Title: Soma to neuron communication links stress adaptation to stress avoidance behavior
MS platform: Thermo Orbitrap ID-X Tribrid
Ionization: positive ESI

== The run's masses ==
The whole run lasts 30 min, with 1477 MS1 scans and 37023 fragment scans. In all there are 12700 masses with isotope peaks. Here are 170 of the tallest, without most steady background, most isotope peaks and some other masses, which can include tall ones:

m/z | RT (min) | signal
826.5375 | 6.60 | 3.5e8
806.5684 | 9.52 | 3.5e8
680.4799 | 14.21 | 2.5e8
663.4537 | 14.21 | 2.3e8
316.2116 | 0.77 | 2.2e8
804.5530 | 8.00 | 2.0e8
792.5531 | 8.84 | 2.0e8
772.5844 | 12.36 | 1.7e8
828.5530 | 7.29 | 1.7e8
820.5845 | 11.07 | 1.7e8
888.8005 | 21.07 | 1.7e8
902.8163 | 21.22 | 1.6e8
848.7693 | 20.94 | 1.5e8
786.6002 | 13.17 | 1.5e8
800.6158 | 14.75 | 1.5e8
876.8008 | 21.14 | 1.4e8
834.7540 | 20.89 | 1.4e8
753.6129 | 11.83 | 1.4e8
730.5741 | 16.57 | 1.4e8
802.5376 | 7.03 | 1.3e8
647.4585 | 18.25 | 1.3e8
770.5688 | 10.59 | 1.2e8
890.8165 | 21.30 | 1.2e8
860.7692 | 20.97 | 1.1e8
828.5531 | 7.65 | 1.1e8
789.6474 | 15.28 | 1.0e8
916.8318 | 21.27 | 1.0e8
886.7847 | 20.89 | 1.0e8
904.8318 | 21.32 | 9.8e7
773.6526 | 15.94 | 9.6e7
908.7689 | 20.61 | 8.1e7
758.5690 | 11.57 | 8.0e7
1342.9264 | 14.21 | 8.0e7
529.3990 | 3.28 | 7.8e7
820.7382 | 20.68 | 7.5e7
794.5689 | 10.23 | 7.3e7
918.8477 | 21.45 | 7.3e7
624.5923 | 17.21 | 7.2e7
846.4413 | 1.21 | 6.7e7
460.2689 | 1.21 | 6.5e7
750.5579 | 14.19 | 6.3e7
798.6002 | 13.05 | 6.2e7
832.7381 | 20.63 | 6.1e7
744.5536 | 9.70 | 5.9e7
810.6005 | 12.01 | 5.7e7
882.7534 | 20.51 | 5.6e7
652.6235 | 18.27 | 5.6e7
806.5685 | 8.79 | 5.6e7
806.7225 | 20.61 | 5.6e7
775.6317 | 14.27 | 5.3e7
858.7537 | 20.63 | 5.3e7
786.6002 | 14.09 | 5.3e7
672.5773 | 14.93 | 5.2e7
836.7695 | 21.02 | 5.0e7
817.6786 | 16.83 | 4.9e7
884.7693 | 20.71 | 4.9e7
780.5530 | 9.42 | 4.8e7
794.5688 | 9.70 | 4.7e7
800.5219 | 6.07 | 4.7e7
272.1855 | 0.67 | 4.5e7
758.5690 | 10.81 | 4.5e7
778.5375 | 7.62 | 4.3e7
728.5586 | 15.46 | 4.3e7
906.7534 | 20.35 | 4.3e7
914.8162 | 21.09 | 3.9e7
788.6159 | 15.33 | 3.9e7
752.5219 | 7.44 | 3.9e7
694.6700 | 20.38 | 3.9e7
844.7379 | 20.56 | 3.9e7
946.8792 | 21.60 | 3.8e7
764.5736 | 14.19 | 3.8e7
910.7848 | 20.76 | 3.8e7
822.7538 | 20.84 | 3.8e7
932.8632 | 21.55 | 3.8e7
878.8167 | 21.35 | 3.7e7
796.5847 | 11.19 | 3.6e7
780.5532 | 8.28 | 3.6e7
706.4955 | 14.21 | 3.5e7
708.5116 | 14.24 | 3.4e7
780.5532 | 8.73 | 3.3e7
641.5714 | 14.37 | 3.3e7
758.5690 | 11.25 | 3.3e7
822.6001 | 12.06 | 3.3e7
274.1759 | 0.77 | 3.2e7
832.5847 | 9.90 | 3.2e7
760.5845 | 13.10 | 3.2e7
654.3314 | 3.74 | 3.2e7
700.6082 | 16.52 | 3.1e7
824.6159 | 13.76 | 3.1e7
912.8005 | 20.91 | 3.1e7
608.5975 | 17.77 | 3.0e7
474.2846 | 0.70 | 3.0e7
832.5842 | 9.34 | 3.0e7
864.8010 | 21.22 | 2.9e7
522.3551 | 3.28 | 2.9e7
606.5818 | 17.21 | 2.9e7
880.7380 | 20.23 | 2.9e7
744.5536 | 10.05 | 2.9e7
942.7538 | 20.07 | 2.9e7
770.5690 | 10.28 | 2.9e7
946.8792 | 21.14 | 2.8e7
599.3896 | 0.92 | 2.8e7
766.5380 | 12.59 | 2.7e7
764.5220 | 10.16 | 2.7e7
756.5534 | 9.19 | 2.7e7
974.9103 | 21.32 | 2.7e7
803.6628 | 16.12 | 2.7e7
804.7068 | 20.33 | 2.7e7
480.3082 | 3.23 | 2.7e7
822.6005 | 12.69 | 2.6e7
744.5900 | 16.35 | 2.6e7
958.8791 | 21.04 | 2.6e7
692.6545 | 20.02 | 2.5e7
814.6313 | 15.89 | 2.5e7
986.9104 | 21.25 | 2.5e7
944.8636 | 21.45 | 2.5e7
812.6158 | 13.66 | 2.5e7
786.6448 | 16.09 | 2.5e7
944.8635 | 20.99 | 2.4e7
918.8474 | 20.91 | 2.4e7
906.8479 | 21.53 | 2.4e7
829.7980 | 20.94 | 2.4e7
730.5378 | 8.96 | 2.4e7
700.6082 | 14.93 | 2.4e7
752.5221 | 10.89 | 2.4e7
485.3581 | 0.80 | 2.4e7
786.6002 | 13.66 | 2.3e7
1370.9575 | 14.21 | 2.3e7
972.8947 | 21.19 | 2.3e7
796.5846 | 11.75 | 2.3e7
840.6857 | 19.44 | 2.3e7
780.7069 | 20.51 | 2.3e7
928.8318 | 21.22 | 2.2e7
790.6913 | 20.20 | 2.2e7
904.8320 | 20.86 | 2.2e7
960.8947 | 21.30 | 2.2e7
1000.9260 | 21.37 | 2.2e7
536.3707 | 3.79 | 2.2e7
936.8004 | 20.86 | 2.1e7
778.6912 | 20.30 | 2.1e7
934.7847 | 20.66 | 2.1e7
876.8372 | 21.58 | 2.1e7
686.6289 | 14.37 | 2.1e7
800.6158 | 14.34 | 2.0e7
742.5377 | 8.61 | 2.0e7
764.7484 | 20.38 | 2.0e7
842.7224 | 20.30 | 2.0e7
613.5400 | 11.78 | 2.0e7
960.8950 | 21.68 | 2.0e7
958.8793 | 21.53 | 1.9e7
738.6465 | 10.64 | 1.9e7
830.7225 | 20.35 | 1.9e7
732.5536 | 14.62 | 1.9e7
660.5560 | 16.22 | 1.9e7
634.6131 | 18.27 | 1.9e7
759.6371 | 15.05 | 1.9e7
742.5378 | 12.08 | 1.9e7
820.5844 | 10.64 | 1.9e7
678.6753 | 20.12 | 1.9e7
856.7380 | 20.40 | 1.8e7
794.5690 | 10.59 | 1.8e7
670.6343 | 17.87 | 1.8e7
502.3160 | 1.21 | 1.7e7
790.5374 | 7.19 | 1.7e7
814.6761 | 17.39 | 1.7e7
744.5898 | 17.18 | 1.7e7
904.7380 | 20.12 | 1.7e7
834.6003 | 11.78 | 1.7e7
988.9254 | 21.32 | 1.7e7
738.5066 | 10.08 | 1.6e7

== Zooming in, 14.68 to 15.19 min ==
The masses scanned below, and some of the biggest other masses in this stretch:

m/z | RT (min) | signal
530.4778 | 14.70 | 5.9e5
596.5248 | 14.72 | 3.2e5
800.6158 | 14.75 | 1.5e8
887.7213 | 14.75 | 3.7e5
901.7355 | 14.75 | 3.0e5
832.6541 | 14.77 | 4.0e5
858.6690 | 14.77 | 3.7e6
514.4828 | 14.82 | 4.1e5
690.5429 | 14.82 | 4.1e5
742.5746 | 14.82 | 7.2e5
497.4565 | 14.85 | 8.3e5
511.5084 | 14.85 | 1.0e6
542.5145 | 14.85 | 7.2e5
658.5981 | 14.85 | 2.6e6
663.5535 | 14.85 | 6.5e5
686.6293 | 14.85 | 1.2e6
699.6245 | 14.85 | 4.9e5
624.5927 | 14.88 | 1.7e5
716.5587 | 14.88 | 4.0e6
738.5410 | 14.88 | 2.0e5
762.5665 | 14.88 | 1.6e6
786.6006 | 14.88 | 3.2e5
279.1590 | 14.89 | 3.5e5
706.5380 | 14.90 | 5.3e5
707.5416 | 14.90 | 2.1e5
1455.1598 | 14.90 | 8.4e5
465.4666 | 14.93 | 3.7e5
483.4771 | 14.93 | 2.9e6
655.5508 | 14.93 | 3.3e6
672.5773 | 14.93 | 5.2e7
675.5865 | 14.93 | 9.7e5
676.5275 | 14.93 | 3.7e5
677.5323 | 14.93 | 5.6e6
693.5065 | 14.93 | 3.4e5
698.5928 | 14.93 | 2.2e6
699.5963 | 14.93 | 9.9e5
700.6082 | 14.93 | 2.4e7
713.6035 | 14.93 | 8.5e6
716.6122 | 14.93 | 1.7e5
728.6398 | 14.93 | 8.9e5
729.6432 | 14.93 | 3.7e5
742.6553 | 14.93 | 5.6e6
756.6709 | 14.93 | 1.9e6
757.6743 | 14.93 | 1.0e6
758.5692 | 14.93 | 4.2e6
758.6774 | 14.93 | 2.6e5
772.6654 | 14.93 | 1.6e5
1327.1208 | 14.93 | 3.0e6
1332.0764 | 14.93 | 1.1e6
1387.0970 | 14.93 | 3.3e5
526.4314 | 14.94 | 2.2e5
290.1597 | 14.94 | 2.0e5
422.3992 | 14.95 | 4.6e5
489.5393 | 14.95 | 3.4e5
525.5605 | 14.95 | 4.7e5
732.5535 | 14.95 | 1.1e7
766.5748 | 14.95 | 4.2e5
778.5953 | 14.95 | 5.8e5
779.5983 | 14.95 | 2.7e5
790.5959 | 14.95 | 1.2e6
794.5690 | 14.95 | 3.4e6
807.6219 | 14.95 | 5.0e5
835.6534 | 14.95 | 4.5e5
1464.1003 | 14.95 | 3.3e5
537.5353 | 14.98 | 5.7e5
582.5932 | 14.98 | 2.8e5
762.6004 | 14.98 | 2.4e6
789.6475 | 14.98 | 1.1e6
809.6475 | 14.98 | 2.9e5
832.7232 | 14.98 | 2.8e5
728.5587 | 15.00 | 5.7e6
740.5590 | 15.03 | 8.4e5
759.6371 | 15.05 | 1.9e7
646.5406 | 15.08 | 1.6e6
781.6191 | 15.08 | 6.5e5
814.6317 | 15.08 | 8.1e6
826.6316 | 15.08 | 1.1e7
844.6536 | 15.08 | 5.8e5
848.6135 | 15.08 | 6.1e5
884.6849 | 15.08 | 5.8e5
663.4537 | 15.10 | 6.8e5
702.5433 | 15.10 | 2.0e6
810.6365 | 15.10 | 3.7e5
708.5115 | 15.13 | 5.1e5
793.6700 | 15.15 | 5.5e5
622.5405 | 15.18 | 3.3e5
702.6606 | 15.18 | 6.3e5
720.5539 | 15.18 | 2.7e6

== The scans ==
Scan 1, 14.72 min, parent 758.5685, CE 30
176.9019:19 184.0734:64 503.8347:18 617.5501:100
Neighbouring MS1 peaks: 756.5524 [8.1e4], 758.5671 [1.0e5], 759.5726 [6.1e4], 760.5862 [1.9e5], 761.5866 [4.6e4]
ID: Composition C42H81NO8P+; not identified further. Confidence 0.97.
Assigned peaks: 184.0734 = C5H15NO4P+ | 617.5501 = C40H73O4+

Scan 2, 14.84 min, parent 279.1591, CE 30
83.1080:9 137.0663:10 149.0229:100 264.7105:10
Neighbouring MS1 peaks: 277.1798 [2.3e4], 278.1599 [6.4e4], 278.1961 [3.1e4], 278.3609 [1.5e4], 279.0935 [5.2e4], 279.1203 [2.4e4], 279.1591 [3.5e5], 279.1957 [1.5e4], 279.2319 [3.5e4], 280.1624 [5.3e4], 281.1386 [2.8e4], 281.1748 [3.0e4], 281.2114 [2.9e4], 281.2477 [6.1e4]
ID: Composition C16H23O4+; not identified further. Confidence 0.94. Likely class: Benzene and substituted derivatives.
Chance of each structure for C16H22O4 [M+H]+: Dibutyl phthalate, CCCCOC(=O)c1ccccc1C(=O)OCCCC (26%) | Diisobutyl phthalate, CC(C)COC(=O)c1ccccc1C(=O)OCC(C)C (4%) | Octyl hydrogen phthalate, CCCCCCCCOC(=O)c1ccccc1C(=O)O (4%) | other (66%)
Assigned peaks: 149.0229 = C8H5O3+

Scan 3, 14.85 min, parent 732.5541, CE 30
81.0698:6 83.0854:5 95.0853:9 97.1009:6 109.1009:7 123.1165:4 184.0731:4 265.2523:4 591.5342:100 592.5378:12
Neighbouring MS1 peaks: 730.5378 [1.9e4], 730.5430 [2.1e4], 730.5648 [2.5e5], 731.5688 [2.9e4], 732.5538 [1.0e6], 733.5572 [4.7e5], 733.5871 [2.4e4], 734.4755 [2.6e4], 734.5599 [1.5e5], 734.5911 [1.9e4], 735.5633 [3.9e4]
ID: Fragments are those of a phosphatidylethanolamine. Mass fits PE 35:1, C40H78NO8P, as [M+H]+.
Assigned peaks: 81.0698 = C6H9+ | 83.0854 = C6H11+ | 95.0853 = C7H11+ | 97.1009 = C7H13+ | 109.1009 = C8H13+ | 591.5342 = C38H71O4+

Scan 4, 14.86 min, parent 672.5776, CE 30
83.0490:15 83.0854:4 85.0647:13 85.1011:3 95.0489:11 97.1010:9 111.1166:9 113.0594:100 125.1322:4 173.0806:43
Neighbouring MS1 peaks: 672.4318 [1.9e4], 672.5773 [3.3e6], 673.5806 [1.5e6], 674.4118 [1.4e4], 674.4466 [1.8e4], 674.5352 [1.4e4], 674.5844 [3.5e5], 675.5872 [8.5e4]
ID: Best ion formula, uncertain: C39H78NO7+. Confidence 0.82.
Assigned peaks: 83.0490 = C5H7O+ | 85.0647 = C5H9O+ | 95.0489 = C6H7O+ | 97.1010 = C7H13+ | 111.1166 = C8H15+ | 113.0594 = C6H9O2+ | 125.1322 = C9H17+ | 173.0806 = C8H13O4+

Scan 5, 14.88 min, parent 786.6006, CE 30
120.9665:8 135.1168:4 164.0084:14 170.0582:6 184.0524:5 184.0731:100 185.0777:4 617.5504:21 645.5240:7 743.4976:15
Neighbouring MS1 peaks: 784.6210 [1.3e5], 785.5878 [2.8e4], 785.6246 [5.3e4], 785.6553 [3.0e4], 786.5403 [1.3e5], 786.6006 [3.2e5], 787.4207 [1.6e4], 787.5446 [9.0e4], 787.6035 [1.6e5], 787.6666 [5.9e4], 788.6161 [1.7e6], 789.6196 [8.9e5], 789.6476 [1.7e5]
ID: Fragments are those of a phosphatidylcholine. Mass fits PC 36:2, C44H84NO8P, as [M+H]+.
Assigned peaks: 135.1168 = C10H15+ | 170.0582 = C4H13NO4P+ | 184.0731 = C5H15NO4P+ | 617.5504 = C40H73O4+

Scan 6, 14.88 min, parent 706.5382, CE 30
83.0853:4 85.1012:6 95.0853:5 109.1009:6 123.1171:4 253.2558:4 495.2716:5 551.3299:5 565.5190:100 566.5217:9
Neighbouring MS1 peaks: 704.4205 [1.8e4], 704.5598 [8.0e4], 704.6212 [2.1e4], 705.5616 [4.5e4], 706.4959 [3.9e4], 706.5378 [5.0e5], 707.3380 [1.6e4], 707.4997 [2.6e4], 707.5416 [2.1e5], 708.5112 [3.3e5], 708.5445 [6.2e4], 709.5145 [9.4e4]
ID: Lipid: PE 33:0 (C38H76NO8P, [M+H]+).
Assigned peaks: 83.0853 = C6H11+ | 85.1012 = C6H13+ | 95.0853 = C7H11+ | 109.1009 = C8H13+ | 565.5190 = C36H69O4+

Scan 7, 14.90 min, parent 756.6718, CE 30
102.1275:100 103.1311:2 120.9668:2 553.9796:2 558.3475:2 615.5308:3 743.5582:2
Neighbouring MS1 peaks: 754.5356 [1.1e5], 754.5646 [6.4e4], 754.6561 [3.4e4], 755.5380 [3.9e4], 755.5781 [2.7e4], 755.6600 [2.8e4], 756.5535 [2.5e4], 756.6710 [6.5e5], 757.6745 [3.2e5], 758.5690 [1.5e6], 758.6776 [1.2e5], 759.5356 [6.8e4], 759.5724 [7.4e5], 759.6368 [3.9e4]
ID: Best ion formula, uncertain: C45H90NO7+. A better scan would help confirm this. Confidence 0.72.

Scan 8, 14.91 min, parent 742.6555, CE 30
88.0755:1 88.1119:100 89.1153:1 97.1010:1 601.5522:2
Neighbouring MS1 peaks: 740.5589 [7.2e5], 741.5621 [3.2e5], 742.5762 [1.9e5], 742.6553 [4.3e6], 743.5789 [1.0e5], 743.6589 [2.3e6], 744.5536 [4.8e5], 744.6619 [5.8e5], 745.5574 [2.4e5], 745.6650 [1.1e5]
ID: Fragments with one fitting formula: 88.1119 C5H14N+. Tentative formulas, best first: C44H88NO7+, score 0.85. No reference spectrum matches.

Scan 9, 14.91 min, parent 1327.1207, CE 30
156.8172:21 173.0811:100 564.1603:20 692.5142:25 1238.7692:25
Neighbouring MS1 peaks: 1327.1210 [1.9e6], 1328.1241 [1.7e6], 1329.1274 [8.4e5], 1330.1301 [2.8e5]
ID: Ion C78H152NO14+, likely [2M+NH4]+ of C39H74O7; structure open. This ion alone may not settle the call. Confidence 0.90.
Assigned peaks: 173.0811 = C8H13O4+

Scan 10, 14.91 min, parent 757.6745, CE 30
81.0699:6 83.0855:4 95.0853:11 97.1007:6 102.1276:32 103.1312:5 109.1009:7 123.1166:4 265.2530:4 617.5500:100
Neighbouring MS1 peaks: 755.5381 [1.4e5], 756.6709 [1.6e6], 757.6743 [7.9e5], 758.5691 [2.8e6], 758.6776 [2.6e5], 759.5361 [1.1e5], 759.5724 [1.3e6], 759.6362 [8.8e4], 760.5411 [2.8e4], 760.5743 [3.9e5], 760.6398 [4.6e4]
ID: Best ion formula, uncertain: C45H90NO7+. The selected precursor is its M+1 isotope peak.

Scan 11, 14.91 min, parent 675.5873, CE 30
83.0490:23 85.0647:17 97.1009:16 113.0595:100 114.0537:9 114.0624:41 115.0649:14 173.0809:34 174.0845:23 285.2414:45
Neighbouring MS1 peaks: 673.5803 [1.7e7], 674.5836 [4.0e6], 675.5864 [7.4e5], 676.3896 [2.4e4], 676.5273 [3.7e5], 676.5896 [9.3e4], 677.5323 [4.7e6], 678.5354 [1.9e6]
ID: Fragments with one fitting formula: 173.0809 C8H13O4+, 113.0595 C6H9O2+, 97.1009 C7H13+, 85.0647 C5H9O+, 83.0490 C5H7O+. No formula scored well. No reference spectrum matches.

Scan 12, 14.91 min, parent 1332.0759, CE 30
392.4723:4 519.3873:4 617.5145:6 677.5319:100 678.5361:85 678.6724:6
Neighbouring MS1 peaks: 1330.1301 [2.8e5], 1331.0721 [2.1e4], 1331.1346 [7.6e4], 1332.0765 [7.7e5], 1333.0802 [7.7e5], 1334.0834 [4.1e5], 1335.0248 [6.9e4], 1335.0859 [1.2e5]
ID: Elutes with scan 9, and together they fit one molecule, C39H74O7, as [2M+NH4]+ there and [2M+Na]+ here. So this ion is probably C78H148NaO14+.

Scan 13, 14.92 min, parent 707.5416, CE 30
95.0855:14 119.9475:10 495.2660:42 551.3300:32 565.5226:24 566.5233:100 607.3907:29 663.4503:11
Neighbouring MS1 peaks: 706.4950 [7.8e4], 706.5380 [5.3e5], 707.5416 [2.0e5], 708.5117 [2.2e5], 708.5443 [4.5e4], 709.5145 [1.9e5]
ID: Composition C38H77NO8P+; not identified further. The selected precursor is its M+1 isotope peak.

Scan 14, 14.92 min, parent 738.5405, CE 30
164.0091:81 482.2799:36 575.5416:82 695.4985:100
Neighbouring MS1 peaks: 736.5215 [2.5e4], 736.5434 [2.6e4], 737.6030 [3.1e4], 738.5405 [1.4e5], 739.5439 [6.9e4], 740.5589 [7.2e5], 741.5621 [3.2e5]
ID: Ion C40H78NNaO7P+, likely [M+Na]+ of C40H78NO7P; structure open. Confidence 0.80. Likely class: Glycerophospholipids. A better scan would help confirm this.
Assigned peaks: 695.4985 = C38H73NaO7P+

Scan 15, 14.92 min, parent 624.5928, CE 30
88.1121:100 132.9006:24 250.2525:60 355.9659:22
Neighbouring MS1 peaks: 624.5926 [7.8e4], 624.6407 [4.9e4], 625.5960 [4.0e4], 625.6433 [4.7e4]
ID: Best ion formula, uncertain: C39H78NO4+. A better scan would help confirm this. Confidence 0.88.
Assigned peaks: 88.1121 = C5H14N+ | 250.2525 = C17H32N+

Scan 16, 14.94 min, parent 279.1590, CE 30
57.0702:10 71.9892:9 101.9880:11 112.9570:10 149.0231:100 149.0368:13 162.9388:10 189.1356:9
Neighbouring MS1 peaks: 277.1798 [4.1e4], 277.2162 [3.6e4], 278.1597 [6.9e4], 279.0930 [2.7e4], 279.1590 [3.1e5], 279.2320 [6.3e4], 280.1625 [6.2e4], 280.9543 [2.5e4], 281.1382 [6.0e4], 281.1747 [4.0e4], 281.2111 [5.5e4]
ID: Ion C16H23O4+, likely [M+H]+ of C16H22O4; structure open. Confidence 0.77.
Assigned peaks: 57.0702 = C4H9+ | 149.0231 = C8H5O3+

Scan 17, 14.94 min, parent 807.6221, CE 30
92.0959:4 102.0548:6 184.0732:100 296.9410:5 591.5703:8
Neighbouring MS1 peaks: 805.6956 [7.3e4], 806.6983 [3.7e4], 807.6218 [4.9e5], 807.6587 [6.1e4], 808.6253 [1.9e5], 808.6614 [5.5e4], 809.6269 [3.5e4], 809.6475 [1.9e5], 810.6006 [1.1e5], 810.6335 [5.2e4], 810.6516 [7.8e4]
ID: Probably PS O-37:1, C43H84NO9P, as [M+NH4]+. A better scan would help confirm this. Confidence 0.77.
Assigned peaks: 102.0548 = C4H8NO2+ | 184.0732 = C5H15NO4P+ | 591.5703 = C39H75O3+

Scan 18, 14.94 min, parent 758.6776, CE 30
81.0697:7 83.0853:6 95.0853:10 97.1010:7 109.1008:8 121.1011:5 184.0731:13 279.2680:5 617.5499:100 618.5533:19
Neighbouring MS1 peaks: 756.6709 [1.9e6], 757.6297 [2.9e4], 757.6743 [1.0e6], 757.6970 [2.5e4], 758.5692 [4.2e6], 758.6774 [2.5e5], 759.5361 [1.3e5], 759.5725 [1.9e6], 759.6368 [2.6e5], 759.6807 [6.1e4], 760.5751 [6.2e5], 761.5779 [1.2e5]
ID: Fragments with one fitting formula: 109.1008 C8H13+, 97.1010 C7H13+, 95.0853 C7H11+, 83.0853 C6H11+, 81.0697 C6H9+. Tentative formulas, best first: C45H93NO5P+, score 0.21. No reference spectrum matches. The spectrum may be mixed.

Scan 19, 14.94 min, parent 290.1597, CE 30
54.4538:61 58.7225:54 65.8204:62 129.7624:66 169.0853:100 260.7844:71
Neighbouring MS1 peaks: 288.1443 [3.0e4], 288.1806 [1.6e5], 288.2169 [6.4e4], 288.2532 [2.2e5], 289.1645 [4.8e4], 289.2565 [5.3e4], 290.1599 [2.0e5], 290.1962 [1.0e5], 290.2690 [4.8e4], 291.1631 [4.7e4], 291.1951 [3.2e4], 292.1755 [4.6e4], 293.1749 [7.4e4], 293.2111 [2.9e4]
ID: Composition C13H24NO6+; not identified further. A better scan would help confirm this. Some main peaks are unassigned, so the spectrum may be mixed.

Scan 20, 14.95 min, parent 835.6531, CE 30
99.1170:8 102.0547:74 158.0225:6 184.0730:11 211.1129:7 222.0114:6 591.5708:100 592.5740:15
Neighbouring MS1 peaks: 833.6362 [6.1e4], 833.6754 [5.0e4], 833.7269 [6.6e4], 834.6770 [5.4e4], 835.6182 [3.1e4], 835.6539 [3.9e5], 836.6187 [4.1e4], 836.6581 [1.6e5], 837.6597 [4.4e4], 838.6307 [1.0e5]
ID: Fragments with one fitting formula: 102.0547 C4H8NO2+, 99.1170 C7H15+. No formula scored well. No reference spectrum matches.

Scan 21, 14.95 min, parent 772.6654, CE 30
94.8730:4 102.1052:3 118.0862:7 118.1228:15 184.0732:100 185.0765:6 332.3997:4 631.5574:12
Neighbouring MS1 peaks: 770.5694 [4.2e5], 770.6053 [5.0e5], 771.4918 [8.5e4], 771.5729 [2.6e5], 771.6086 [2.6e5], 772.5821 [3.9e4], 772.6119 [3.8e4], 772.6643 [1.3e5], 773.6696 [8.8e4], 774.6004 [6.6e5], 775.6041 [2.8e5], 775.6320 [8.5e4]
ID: Fragments with one fitting formula: 118.1228 C6H16NO+, 118.0862 C5H12NO2+. No formula scored well. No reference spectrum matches.

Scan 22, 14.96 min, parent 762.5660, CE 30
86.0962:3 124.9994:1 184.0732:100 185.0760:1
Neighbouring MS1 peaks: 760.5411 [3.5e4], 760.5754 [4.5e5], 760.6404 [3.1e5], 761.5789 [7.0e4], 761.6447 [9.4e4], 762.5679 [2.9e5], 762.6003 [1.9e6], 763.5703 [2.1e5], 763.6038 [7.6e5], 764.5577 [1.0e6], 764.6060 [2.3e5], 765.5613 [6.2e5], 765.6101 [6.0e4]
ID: A weak lead: PC 33:1;O, C41H81NO9P, [M]+. Confidence 0.87. The spectrum may be mixed.
Assigned peaks: 184.0732 = C5H15NO4P+

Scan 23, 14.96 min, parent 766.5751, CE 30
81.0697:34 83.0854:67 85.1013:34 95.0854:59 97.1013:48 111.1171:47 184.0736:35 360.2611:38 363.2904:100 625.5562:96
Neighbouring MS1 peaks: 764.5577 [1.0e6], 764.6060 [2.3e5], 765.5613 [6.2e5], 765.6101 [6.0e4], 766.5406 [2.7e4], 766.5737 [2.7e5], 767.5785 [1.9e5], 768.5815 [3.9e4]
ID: Best ion formula, uncertain: C44H81NO7P+. A better scan would help confirm this. Confidence 0.81.
Assigned peaks: 81.0697 = C6H9+ | 83.0854 = C6H11+ | 85.1013 = C6H13+ | 95.0854 = C7H11+ | 97.1013 = C7H13+ | 111.1171 = C8H15+ | 184.0736 = C5H15NO4P+ | 363.2904 = C26H37N+•

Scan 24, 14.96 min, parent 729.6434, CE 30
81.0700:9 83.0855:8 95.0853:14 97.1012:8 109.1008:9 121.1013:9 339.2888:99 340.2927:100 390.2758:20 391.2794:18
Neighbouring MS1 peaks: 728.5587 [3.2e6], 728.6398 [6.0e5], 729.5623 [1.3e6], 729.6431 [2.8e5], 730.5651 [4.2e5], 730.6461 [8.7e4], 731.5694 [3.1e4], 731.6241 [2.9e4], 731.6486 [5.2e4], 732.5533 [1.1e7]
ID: Fragments with one fitting formula: 121.1013 C9H13+, 109.1008 C8H13+, 97.1012 C7H13+, 95.0853 C7H11+, 83.0855 C6H11+, 81.0700 C6H9+. No formula scored well. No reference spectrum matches. The spectrum may be mixed.

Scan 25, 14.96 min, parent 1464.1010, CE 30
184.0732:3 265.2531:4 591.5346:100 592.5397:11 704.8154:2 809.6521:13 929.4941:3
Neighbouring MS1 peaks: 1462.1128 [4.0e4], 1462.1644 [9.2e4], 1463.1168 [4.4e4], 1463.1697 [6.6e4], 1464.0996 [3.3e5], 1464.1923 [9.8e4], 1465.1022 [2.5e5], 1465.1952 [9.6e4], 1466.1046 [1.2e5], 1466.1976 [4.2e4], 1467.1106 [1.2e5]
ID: Composition C80H157N2O16P2+; not identified further. This ion alone may not settle the call. Some main peaks are unassigned, so the spectrum may be mixed.

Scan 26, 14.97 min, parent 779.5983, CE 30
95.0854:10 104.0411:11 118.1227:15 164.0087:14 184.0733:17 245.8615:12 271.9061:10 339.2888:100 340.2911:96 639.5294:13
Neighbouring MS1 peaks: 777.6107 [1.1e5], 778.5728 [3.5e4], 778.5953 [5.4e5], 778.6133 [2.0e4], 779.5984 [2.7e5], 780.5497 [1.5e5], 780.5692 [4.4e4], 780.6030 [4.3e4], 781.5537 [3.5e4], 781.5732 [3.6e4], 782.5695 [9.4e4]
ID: Probably PS O-36:0, C42H84NO9P, as [M+H]+. The selected precursor is its M+1 isotope peak. Confidence 0.87.

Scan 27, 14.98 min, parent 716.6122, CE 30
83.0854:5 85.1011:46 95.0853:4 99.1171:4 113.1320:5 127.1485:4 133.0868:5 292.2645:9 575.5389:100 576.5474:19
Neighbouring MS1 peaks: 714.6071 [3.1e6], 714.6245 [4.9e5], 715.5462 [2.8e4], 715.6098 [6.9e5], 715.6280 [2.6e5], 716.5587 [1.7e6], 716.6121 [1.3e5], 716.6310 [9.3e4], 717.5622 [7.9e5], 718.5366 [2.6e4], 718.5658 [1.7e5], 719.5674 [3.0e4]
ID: Fragments with one fitting formula: 113.1320 C8H17+, 85.1011 C6H13+. Tentative formulas, best first: C44H82N3O2S+, score 0.45. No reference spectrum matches. The spectrum may be mixed.

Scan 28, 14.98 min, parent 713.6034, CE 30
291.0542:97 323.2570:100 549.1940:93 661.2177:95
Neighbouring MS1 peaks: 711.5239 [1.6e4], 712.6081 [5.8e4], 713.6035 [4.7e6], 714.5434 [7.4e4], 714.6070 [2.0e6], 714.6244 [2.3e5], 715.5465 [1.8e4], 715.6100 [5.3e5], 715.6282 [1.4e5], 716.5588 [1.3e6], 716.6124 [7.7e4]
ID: Best ion formula, uncertain: C41H81N2O7+. This ion alone may not settle the call.

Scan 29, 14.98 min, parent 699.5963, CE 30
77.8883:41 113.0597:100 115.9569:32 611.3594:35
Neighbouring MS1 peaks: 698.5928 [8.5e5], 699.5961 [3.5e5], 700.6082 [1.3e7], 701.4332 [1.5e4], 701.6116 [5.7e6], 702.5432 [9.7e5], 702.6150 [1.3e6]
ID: Best ion formula, uncertain: C41H80NO7+. The selected precursor is its M+1 isotope peak.

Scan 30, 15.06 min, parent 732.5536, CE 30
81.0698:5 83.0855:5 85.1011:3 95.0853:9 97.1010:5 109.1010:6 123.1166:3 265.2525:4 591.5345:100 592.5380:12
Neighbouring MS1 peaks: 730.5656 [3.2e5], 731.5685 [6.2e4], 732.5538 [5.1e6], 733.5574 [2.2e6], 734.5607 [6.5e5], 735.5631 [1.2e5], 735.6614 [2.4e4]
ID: Lipid: PE 35:1 (C40H78NO8P, [M+H]+).
Assigned peaks: 81.0698 = C6H9+ | 83.0855 = C6H11+ | 95.0853 = C7H11+ | 97.1010 = C7H13+ | 109.1010 = C8H13+ | 265.2525 = C18H33O+ | 591.5345 = C38H71O4+

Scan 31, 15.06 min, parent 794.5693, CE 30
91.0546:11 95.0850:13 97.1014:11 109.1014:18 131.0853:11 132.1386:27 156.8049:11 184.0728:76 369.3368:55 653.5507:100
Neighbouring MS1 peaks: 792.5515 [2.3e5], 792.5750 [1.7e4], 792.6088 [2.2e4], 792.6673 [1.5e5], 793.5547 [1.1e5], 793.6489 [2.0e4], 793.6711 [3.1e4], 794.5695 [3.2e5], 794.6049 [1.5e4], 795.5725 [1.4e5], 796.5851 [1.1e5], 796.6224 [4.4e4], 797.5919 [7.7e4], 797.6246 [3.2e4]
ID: Composition C45H81NO8P+; not identified further. Confidence 0.99.
Assigned peaks: 91.0546 = C7H7+ | 95.0850 = C7H11+ | 97.1014 = C7H13+ | 109.1014 = C8H13+ | 131.0853 = C10H11+ | 132.1386 = C7H18NO+ | 184.0728 = C5H15NO4P+ | 653.5507 = C43H73O4+

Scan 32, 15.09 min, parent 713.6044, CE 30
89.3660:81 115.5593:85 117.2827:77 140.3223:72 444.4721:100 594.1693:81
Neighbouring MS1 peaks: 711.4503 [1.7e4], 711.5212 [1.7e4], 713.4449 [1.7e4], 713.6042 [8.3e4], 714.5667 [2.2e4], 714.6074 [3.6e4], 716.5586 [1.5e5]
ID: Best ion formula, uncertain: C41H81N2O7+. This ion alone may not settle the call. Some main peaks are unassigned, so the spectrum may be mixed.

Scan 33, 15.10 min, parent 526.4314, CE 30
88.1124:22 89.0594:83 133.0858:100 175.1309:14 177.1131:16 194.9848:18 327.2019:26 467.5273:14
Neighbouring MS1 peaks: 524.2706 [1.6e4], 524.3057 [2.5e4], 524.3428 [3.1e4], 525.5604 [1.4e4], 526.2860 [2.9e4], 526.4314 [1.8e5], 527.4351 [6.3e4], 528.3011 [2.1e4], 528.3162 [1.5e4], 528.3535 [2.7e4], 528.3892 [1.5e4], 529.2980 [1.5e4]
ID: Composition C27H60NO8+; not identified further. Confidence 0.99. Likely class: Organooxygen compounds.

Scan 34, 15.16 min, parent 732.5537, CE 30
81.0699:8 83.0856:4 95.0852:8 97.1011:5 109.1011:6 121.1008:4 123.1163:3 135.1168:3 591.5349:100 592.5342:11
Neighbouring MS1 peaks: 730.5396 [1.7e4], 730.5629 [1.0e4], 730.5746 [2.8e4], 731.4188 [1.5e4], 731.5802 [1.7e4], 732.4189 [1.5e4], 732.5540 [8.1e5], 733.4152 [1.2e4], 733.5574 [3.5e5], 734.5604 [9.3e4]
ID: Level 3: PE 35:1 | C40H78NO8P | [M+H]+.
Assigned peaks: 81.0699 = C6H9+ | 95.0852 = C7H11+ | 97.1011 = C7H13+ | 109.1011 = C8H13+ | 591.5349 = C38H71O4+

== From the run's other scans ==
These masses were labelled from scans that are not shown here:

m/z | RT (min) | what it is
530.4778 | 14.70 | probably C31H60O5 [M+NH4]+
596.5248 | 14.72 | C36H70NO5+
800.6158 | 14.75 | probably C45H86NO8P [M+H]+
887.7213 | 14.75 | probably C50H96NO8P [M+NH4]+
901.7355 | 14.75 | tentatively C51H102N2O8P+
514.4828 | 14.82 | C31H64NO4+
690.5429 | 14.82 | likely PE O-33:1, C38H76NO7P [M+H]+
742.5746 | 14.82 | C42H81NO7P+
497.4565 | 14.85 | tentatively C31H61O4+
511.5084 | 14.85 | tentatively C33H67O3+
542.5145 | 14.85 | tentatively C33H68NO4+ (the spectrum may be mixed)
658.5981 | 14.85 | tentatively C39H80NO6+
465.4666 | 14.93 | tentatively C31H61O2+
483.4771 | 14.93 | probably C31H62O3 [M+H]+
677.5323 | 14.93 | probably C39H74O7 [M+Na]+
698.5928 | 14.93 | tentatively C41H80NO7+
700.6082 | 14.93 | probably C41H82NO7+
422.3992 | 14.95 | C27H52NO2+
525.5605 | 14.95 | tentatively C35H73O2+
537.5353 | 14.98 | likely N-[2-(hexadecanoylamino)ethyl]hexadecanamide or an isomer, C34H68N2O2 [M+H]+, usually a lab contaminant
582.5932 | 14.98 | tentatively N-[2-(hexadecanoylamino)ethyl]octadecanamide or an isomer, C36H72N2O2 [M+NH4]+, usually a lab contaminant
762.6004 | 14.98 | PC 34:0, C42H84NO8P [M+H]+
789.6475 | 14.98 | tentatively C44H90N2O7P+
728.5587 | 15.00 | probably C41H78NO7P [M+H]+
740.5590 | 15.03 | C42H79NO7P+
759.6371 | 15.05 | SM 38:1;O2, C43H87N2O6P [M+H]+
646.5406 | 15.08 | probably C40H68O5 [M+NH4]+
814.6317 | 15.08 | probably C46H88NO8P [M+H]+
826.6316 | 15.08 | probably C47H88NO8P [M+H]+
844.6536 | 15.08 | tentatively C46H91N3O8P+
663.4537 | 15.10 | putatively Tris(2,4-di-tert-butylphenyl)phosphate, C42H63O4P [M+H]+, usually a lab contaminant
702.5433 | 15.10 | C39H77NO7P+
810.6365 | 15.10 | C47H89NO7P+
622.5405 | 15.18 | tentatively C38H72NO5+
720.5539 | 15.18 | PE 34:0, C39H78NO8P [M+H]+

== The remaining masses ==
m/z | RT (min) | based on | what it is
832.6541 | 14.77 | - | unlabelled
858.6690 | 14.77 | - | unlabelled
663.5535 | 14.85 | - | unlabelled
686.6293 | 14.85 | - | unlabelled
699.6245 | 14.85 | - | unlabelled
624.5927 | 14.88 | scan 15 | tentatively C39H78NO4+
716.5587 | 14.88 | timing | probably [M+H]+ of the molecule that gives 738.5410 (C40H78NO7P)
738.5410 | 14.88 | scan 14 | probably C40H78NO7P [M+Na]+
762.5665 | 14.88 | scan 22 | tentatively PC 33:1;O, C41H81NO9P [M]+ (the spectrum may be mixed)
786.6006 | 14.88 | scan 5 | PC 36:2, C44H84NO8P [M+H]+
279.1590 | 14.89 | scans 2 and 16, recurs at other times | probably C16H22O4 [M+H]+ (perhaps background, or a peak's tail)
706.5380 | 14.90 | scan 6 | PE 33:0, C38H76NO8P [M+H]+
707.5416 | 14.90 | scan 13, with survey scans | probably an isotope peak of 706.5380
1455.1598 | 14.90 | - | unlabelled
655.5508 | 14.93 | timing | probably [M+H]+ of the molecule that gives 677.5323 (C39H74O7)
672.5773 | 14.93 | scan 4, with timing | probably [M+NH4]+ of the molecule that gives 677.5323 (C39H74O7)
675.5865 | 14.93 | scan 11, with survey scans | probably an isotope peak of 672.5773
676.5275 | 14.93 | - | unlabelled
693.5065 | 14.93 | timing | probably [M+K]+ of the molecule that gives 677.5323 (C39H74O7)
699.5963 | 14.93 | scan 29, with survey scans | probably an isotope peak of 698.5928
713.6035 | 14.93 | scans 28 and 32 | tentatively C41H81N2O7+
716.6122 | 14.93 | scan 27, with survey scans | probably an isotope peak of 713.6035
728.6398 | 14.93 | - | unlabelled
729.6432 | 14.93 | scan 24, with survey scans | probably an isotope peak of 728.6398
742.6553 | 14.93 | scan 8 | unlabelled
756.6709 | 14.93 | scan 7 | tentatively C45H90NO7+
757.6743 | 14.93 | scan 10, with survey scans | probably an isotope peak of 756.6709
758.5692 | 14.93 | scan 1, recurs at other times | C42H81NO8P+ (perhaps background, or a peak's tail)
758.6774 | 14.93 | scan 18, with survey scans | probably an isotope peak of 756.6709
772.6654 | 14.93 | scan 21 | unlabelled
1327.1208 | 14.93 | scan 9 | probably C39H74O7 [2M+NH4]+
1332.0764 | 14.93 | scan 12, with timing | probably [2M+Na]+ of the molecule that gives 677.5323 (C39H74O7)
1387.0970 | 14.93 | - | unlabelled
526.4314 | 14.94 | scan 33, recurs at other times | C27H60NO8+ (perhaps background, or a peak's tail)
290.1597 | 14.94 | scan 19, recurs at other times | probably C13H24NO6+ (the spectrum may be mixed) (perhaps background, or a peak's tail)
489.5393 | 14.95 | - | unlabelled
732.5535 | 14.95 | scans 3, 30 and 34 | PE 35:1, C40H78NO8P [M+H]+
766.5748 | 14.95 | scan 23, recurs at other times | tentatively C44H81NO7P+ (perhaps background, or a peak's tail)
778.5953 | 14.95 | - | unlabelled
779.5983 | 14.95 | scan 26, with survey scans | probably an isotope peak of 778.5953
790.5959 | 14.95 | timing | probably [M+H]+ of the molecule that gives 807.6219 (likely PS O-37:1)
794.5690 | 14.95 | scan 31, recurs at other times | C45H81NO8P+ (perhaps background, or a peak's tail)
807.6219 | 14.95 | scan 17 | likely PS O-37:1, C43H84NO9P [M+NH4]+
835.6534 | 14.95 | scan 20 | unlabelled
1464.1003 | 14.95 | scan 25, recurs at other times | probably C80H157N2O16P2+ (the spectrum may be mixed) (perhaps background, or a peak's tail)
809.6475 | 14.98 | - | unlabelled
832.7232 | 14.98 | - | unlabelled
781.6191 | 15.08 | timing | probably [M+Na]+ of the molecule that gives 759.6371 (SM 38:1;O2)
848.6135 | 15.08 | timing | probably [M+Na]+ of the molecule that gives 826.6316 (C47H88NO8P)
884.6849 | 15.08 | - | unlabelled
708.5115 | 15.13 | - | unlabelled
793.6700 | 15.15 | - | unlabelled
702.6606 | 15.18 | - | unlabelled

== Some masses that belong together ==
- At 14.88 min, 2 masses probably come from one molecule, C40H78NO7P: 738.5410 [M+Na]+ and 716.5587 [M+H]+.
- At 14.93 min, 5 masses probably come from one molecule, C39H74O7: 677.5323 [M+Na]+, 655.5508 [M+H]+, 672.5773 [M+NH4]+, 693.5065 [M+K]+ and 1332.0764 [2M+Na]+.
- At 14.95 min, 2 masses probably come from one molecule, likely PS O-37:1 (C43H84NO9P): 807.6219 [M+NH4]+ and 790.5959 [M+H]+.
- At 15.05 min, 2 masses probably come from one molecule, SM 38:1;O2 (C43H87N2O6P): 759.6371 [M+H]+ and 781.6191 [M+Na]+.
- At 15.08 min, 2 masses probably come from one molecule, C47H88NO8P: 826.6316 [M+H]+ and 848.6135 [M+Na]+.